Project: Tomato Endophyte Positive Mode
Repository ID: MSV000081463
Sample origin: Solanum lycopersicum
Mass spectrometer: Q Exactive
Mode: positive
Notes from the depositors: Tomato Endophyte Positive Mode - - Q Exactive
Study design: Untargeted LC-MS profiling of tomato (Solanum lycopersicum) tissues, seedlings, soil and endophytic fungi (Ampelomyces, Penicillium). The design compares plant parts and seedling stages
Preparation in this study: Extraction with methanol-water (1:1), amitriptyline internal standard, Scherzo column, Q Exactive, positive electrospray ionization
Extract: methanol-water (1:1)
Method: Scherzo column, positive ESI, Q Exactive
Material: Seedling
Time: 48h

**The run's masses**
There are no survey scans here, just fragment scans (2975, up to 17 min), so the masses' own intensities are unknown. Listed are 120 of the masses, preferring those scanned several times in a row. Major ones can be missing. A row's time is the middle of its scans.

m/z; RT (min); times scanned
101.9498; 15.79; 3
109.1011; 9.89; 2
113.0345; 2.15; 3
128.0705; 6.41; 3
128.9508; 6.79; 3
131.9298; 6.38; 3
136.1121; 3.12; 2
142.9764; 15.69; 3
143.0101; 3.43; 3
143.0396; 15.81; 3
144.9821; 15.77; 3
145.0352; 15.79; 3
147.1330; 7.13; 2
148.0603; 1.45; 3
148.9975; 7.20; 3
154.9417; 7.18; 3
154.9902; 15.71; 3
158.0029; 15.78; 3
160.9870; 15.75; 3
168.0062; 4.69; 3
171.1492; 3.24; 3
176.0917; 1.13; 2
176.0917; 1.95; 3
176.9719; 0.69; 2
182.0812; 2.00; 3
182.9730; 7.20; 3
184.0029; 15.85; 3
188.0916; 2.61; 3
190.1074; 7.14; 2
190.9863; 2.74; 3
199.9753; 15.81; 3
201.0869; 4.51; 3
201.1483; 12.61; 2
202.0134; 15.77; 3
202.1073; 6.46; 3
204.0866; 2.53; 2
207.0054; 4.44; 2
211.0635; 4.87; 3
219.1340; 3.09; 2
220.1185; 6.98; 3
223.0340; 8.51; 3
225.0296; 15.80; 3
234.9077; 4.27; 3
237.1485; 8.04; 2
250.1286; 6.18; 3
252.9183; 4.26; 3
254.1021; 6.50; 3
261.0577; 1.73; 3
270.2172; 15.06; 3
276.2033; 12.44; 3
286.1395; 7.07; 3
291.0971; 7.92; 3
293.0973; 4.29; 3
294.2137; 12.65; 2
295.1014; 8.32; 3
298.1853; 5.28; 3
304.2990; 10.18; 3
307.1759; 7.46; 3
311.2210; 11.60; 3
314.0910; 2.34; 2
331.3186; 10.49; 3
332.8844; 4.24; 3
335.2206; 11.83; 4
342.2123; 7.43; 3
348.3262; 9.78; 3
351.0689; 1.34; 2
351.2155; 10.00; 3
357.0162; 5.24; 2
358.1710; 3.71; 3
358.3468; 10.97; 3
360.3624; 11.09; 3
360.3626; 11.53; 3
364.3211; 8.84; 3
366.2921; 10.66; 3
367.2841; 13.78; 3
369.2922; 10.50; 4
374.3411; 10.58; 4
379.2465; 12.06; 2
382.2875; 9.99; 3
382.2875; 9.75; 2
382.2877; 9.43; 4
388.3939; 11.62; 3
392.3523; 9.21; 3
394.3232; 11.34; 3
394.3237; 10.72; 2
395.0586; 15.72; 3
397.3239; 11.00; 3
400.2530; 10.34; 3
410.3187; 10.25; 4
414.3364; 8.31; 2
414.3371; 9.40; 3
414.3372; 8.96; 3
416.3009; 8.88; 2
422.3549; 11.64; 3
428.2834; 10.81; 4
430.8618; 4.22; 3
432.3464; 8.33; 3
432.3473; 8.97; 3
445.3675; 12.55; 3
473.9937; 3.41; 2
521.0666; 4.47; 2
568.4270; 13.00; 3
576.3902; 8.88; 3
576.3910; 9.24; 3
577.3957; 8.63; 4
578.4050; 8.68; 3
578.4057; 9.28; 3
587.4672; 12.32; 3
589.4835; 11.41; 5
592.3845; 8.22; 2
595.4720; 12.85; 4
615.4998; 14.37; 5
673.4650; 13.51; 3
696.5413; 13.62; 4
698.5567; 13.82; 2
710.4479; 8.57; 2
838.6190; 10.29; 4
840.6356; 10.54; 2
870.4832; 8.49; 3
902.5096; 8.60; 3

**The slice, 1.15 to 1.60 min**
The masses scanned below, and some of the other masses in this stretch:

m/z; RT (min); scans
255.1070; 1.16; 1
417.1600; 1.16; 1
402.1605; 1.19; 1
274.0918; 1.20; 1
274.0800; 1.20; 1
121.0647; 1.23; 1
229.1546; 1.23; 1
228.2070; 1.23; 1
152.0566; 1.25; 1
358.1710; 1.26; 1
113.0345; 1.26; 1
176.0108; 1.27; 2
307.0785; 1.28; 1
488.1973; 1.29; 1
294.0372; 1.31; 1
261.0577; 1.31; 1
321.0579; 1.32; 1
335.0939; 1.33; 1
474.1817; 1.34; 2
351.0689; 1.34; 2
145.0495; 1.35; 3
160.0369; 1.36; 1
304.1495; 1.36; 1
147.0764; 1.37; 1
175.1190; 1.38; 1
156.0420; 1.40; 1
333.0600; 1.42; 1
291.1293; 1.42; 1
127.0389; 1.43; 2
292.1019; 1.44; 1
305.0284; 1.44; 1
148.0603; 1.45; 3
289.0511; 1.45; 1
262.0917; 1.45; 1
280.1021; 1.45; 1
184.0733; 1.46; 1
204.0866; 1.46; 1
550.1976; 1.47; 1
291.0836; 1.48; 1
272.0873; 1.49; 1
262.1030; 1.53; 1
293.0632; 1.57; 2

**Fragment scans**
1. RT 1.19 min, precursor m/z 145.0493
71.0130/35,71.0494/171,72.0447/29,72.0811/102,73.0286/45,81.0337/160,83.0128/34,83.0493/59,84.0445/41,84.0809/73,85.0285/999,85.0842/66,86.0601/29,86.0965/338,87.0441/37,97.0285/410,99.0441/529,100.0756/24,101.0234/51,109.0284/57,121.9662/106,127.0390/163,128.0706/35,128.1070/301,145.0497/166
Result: Mass differences fit H2O to 127.0390, CH2O2 to 99.0441, C2H4O2 to 85.0285, C2H2O3 to 71.0494. Fragments with one fitting formula: 127.0390 C6H7O3+, 101.0234 C4H5O3+, 99.0441 C5H7O2+, 97.0285 C5H5O2+, 85.0285 C4H5O2+, 83.0493 C5H7O+, 81.0337 C5H5O+, 71.0494 C4H7O+. No confident formula. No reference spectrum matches.

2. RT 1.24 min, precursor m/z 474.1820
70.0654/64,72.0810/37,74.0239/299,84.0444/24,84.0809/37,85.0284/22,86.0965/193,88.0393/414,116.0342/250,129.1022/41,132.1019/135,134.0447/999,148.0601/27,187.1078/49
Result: Fragments with one fitting formula: 132.1019 C6H14NO2+, 116.0342 C4H6NO3+, 88.0393 C3H6NO2+, 86.0965 C5H12N+, 74.0239 C2H4NO2+, 70.0654 C4H8N+. Possible markers: 86.0965 (leucine or isoleucine immonium). No confident formula. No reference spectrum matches.

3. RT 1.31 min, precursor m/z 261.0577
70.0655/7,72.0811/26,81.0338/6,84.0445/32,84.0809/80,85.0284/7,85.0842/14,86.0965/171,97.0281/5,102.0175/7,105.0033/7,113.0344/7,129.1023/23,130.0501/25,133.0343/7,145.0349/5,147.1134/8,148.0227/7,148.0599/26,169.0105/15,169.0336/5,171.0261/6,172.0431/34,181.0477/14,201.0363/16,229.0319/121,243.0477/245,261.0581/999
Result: Mass differences fit H2O to 243.0477, CH4O to 229.0319. Fragments with one fitting formula: 130.0501 C5H8NO3+, 84.0445 C4H6NO+. No confident formula. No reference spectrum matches.

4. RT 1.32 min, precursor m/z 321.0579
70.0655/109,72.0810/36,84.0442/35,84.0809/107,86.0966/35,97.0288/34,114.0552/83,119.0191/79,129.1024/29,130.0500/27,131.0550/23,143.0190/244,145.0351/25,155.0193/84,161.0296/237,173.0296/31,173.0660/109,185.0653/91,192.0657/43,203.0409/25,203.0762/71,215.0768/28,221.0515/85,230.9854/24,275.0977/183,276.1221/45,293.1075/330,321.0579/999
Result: Possibly a dimer of the ion at 161.0296. Fragments with one fitting formula: 130.0500 C5H8NO3+, 129.1024 C6H13N2O+, 114.0552 C5H8NO2+, 97.0288 C5H5O2+, 86.0966 C5H12N+, 84.0809 C5H10N+, 84.0442 C4H6NO+, 72.0810 C4H10N+, 70.0655 C4H8N+. Possible markers: 84.0809 (lysine or pipecolate immonium), 70.0655 (proline immonium). No confident formula. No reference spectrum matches.

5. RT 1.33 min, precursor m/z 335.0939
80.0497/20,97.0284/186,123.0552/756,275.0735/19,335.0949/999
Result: Best ion formula, uncertain: C11H20NaO10+. Another ion of the same compound would help confirm this.

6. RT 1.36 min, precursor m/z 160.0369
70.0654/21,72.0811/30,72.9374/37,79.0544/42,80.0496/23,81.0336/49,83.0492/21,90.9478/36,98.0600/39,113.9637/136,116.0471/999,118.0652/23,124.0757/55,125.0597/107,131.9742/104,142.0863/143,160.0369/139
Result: Likely formula C7H7NO2 ([M+Na]+, ion C7H7NNaO2+). Confidence 0.87.
Annotated peaks: 79.0544: C6H7+; 81.0336: C5H5O+; 116.0471: C6H7NNa+; 160.0369: C7H7NNaO2+ precursor

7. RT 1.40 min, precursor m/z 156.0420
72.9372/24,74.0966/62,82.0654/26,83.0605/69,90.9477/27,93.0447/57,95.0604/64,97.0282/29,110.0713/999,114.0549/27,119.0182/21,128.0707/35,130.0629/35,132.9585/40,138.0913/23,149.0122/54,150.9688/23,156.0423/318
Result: Fragments with one fitting formula: 93.0447 C5H5N2+. No confident formula. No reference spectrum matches.

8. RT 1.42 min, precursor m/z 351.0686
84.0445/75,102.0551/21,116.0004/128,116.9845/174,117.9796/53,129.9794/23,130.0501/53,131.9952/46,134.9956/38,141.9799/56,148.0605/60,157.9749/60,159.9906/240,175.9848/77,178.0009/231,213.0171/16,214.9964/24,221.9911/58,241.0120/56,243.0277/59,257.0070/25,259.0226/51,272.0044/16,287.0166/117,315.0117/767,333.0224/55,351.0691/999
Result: Fragments with one fitting formula: 148.0605 C5H10NO4+, 130.0501 C5H8NO3+, 84.0445 C4H6NO+. No confident formula. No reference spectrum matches.

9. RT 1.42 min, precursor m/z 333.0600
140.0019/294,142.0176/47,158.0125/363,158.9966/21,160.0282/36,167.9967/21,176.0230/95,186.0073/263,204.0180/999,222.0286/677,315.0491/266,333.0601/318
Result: Reads as metal adduct ion. Confidence 0.72.

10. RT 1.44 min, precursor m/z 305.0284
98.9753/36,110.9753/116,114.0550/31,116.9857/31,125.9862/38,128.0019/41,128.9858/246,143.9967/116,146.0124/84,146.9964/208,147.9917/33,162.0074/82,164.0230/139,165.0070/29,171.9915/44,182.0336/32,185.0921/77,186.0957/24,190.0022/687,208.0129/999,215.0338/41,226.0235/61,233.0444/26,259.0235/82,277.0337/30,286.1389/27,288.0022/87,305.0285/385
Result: Reads as metal adduct ion. Confidence 0.67.

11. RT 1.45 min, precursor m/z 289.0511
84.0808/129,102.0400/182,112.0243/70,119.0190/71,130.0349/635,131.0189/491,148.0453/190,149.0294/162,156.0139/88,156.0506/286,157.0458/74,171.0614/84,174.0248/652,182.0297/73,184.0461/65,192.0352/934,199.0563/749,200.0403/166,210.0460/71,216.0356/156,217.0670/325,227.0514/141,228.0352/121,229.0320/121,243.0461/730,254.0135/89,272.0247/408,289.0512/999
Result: Mass differences fit NH3 to 272.0247, CH2O2 to 243.0461. Fragments with one fitting formula: 84.0808 C5H10N+. No confident formula. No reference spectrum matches.

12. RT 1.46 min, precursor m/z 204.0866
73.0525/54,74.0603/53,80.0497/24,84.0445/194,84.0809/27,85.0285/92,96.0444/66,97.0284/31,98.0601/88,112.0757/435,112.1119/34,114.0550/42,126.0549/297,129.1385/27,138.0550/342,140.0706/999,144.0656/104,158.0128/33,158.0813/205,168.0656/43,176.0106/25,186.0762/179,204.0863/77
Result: [M+H]+ of C8H13NO5; best candidate, uncertain: 2-(2-oxopropylamino)pentanedioic acid, CC(=O)CNC(CCC(=O)O)C(=O)O. Confidence 0.61.
Structure candidates for C8H13NO5 [M+H]+, most likely first: 2-(2-oxopropylamino)pentanedioic acid, CC(=O)CNC(CCC(=O)O)C(=O)O 61%; none of these 39%
Annotated peaks: 74.0603: C3H8NO+; 84.0445: C4H6NO+; 85.0285: C4H5O2+; 96.0444: C5H6NO+; 98.0601: C5H8NO+; 112.0757: C6H10NO+; 114.0550: C5H8NO2+; 126.0549: C6H8NO2+; 138.0550: C7H8NO2+; 140.0706: C7H10NO2+; 144.0656: C6H10NO3+; 158.0813: C7H12NO3+; 168.0656: C8H10NO3+; 186.0762: C8H12NO4+; 204.0863: C8H14NO5+ precursor

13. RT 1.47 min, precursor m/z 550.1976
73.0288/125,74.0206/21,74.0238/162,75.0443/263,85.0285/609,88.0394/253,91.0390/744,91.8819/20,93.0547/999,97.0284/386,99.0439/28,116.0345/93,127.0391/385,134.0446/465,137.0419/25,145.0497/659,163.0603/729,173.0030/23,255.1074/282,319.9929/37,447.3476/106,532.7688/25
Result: Fragments with one fitting formula: 163.0603 C6H11O5+, 145.0497 C6H9O4+, 127.0391 C6H7O3+, 116.0345 C4H6NO3+, 97.0284 C5H5O2+, 93.0547 C3H9O3+, 91.0390 C3H7O3+, 88.0394 C3H6NO2+, 85.0285 C4H5O2+, 75.0443 C3H7O2+, 74.0238 C2H4NO2+, 73.0288 C3H5O2+. Possible markers: 163.0603 (hexose oxonium). No confident formula. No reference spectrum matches.

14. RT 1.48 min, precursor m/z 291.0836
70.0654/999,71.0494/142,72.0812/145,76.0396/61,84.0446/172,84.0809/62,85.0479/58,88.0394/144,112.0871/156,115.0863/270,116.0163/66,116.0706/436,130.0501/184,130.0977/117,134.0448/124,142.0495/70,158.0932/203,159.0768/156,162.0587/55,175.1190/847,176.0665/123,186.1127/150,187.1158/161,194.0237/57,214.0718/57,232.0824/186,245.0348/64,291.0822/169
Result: Fragments with one fitting formula: 159.0768 C6H11N2O3+, 142.0495 C6H8NO3+, 130.0977 C5H12N3O+, 130.0501 C5H8NO3+, 116.0706 C5H10NO2+, 115.0863 C5H11N2O+, 112.0871 C5H10N3+, 88.0394 C3H6NO2+, 84.0809 C5H10N+, 84.0446 C4H6NO+, 76.0396 C2H6NO2+, 72.0812 C4H10N+, 71.0494 C4H7O+, 70.0654 C4H8N+. Possible markers: 84.0446 (glutamate or glutamine fragment), 70.0654 (proline immonium). No confident formula. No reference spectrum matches.

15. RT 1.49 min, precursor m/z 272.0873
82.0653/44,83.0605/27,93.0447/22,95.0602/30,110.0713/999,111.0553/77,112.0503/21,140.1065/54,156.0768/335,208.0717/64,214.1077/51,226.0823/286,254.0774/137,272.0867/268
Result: Tentatively O=C(CC(O)C(=O)O)NC(Cc1cnc[nH]1)C(=O)O or a related isomer (C10H13N3O6, [M+H]+). Confidence 0.53.
Structure candidates for C10H13N3O6 [M+H]+, most likely first: O=C(CC(O)C(=O)O)NC(Cc1cnc[nH]1)C(=O)O 36%; O=C(O)CC(O)C(=O)NC(Cc1cnc[nH]1)C(=O)O (in silico) 10%; none of these 54%
Annotated peaks: 82.0653: C5H8N+; 110.0713: C5H8N3+; 111.0553: C5H7N2O+; 140.1065: C8H14NO+; 156.0768: C6H10N3O2+; 208.0717: C9H10N3O3+; 226.0823: C9H12N3O4+; 254.0774: C10H12N3O5+; 272.0867: C10H14N3O6+ precursor

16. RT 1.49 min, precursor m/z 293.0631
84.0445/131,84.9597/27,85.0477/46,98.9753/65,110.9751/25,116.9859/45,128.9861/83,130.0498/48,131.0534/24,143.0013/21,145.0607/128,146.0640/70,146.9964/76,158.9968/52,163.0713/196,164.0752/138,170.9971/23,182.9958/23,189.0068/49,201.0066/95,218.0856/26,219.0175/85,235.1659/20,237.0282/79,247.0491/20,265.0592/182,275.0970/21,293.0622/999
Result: Fragments with one fitting formula: 145.0607 C5H9N2O3+, 130.0498 C5H8NO3+, 84.0445 C4H6NO+. Possible markers: 84.0445 (glutamate or glutamine fragment). No confident formula. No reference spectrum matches.

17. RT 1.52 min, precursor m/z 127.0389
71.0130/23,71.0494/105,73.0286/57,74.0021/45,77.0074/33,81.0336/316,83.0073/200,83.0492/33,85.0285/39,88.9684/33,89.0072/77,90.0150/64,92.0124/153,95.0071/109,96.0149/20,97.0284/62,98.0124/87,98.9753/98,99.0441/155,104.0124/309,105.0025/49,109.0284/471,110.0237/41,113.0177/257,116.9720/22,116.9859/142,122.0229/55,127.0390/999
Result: Composition C6H7O3+; not identified further.

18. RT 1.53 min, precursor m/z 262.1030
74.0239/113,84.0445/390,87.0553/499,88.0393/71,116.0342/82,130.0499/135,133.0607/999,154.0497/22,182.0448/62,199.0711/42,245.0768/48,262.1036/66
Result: Likely gamma-Glutamylasparagine, NC(=O)CC(NC(=O)CCC(N)C(=O)O)C(=O)O (C9H15N3O6, [M+H]+). Confidence 0.72.
Structure candidates for C9H15N3O6 [M+H]+, most likely first: gamma-Glutamylasparagine, NC(=O)CC(NC(=O)CCC(N)C(=O)O)C(=O)O 72%; glu-asn, NC(=O)CC(NC(=O)C(N)CCC(=O)O)C(=O)O 3%; none of these 25%
Annotated peaks: 74.0239: C2H4NO2+; 84.0445: C4H6NO+; 87.0553: C3H7N2O+; 88.0393: C3H6NO2+; 116.0342: C4H6NO3+ (piece *C(CC(N)=O)C(=O)O); 130.0499: C5H8NO3+ (piece *C(=O)CCC(N)C(=O)O); 133.0607: C4H9N2O3+ (piece *NC(CC(N)=O)C(=O)O); 182.0448: C8H8NO4+; 199.0711: C8H11N2O4+; 245.0768: C9H13N2O6+; 262.1036: C9H16N3O6+ precursor

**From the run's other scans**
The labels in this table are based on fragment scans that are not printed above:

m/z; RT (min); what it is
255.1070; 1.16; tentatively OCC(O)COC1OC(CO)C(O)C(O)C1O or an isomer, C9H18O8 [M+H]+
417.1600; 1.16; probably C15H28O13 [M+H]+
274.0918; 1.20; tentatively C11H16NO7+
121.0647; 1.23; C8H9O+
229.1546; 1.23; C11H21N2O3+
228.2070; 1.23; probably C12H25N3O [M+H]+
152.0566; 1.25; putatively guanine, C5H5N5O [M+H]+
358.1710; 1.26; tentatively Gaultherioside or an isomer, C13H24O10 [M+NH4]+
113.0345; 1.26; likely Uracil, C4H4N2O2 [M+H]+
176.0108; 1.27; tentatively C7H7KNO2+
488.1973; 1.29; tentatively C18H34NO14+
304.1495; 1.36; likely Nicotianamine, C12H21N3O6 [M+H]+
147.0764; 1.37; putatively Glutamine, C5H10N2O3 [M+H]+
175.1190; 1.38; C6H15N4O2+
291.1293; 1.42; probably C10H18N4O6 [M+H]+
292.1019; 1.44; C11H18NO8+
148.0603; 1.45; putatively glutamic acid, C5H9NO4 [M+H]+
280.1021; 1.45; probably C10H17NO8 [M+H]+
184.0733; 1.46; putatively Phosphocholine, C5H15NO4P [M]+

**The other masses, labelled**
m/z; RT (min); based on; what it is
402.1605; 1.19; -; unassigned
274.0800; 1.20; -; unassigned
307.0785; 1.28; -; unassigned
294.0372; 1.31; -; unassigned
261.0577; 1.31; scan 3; unassigned
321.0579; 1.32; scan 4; unassigned
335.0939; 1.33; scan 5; tentatively C11H20NaO10+
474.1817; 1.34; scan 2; unassigned
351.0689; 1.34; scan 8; unassigned
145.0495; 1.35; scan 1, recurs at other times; unassigned (perhaps background, or a peak's tail)
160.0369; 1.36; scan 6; probably C7H7NO2 [M+Na]+
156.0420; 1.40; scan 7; unassigned
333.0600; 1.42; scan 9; probably a metal adduct ion
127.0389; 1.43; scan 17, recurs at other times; probably C6H7O3+ (perhaps background, or a peak's tail)
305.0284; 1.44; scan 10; probably a metal adduct ion
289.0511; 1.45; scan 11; unassigned
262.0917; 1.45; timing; probably [M+H-H2O]+ of the molecule that gives 280.1021 (C10H17NO8)
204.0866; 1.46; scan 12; tentatively 2-(2-oxopropylamino)pentanedioic acid, C8H13NO5 [M+H]+
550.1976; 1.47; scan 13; unassigned
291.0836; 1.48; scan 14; unassigned
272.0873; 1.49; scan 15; tentatively O=C(CC(O)C(=O)O)NC(Cc1cnc[nH]1)C(=O)O or an isomer, C10H13N3O6 [M+H]+
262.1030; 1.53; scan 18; likely gamma-Glutamylasparagine, C9H15N3O6 [M+H]+
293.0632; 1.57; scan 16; unassigned

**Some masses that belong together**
- At 1.45 min, 2 masses probably come from one molecule, C10H17NO8: 280.1021 [M+H]+ and 262.0917 [M+H-H2O]+.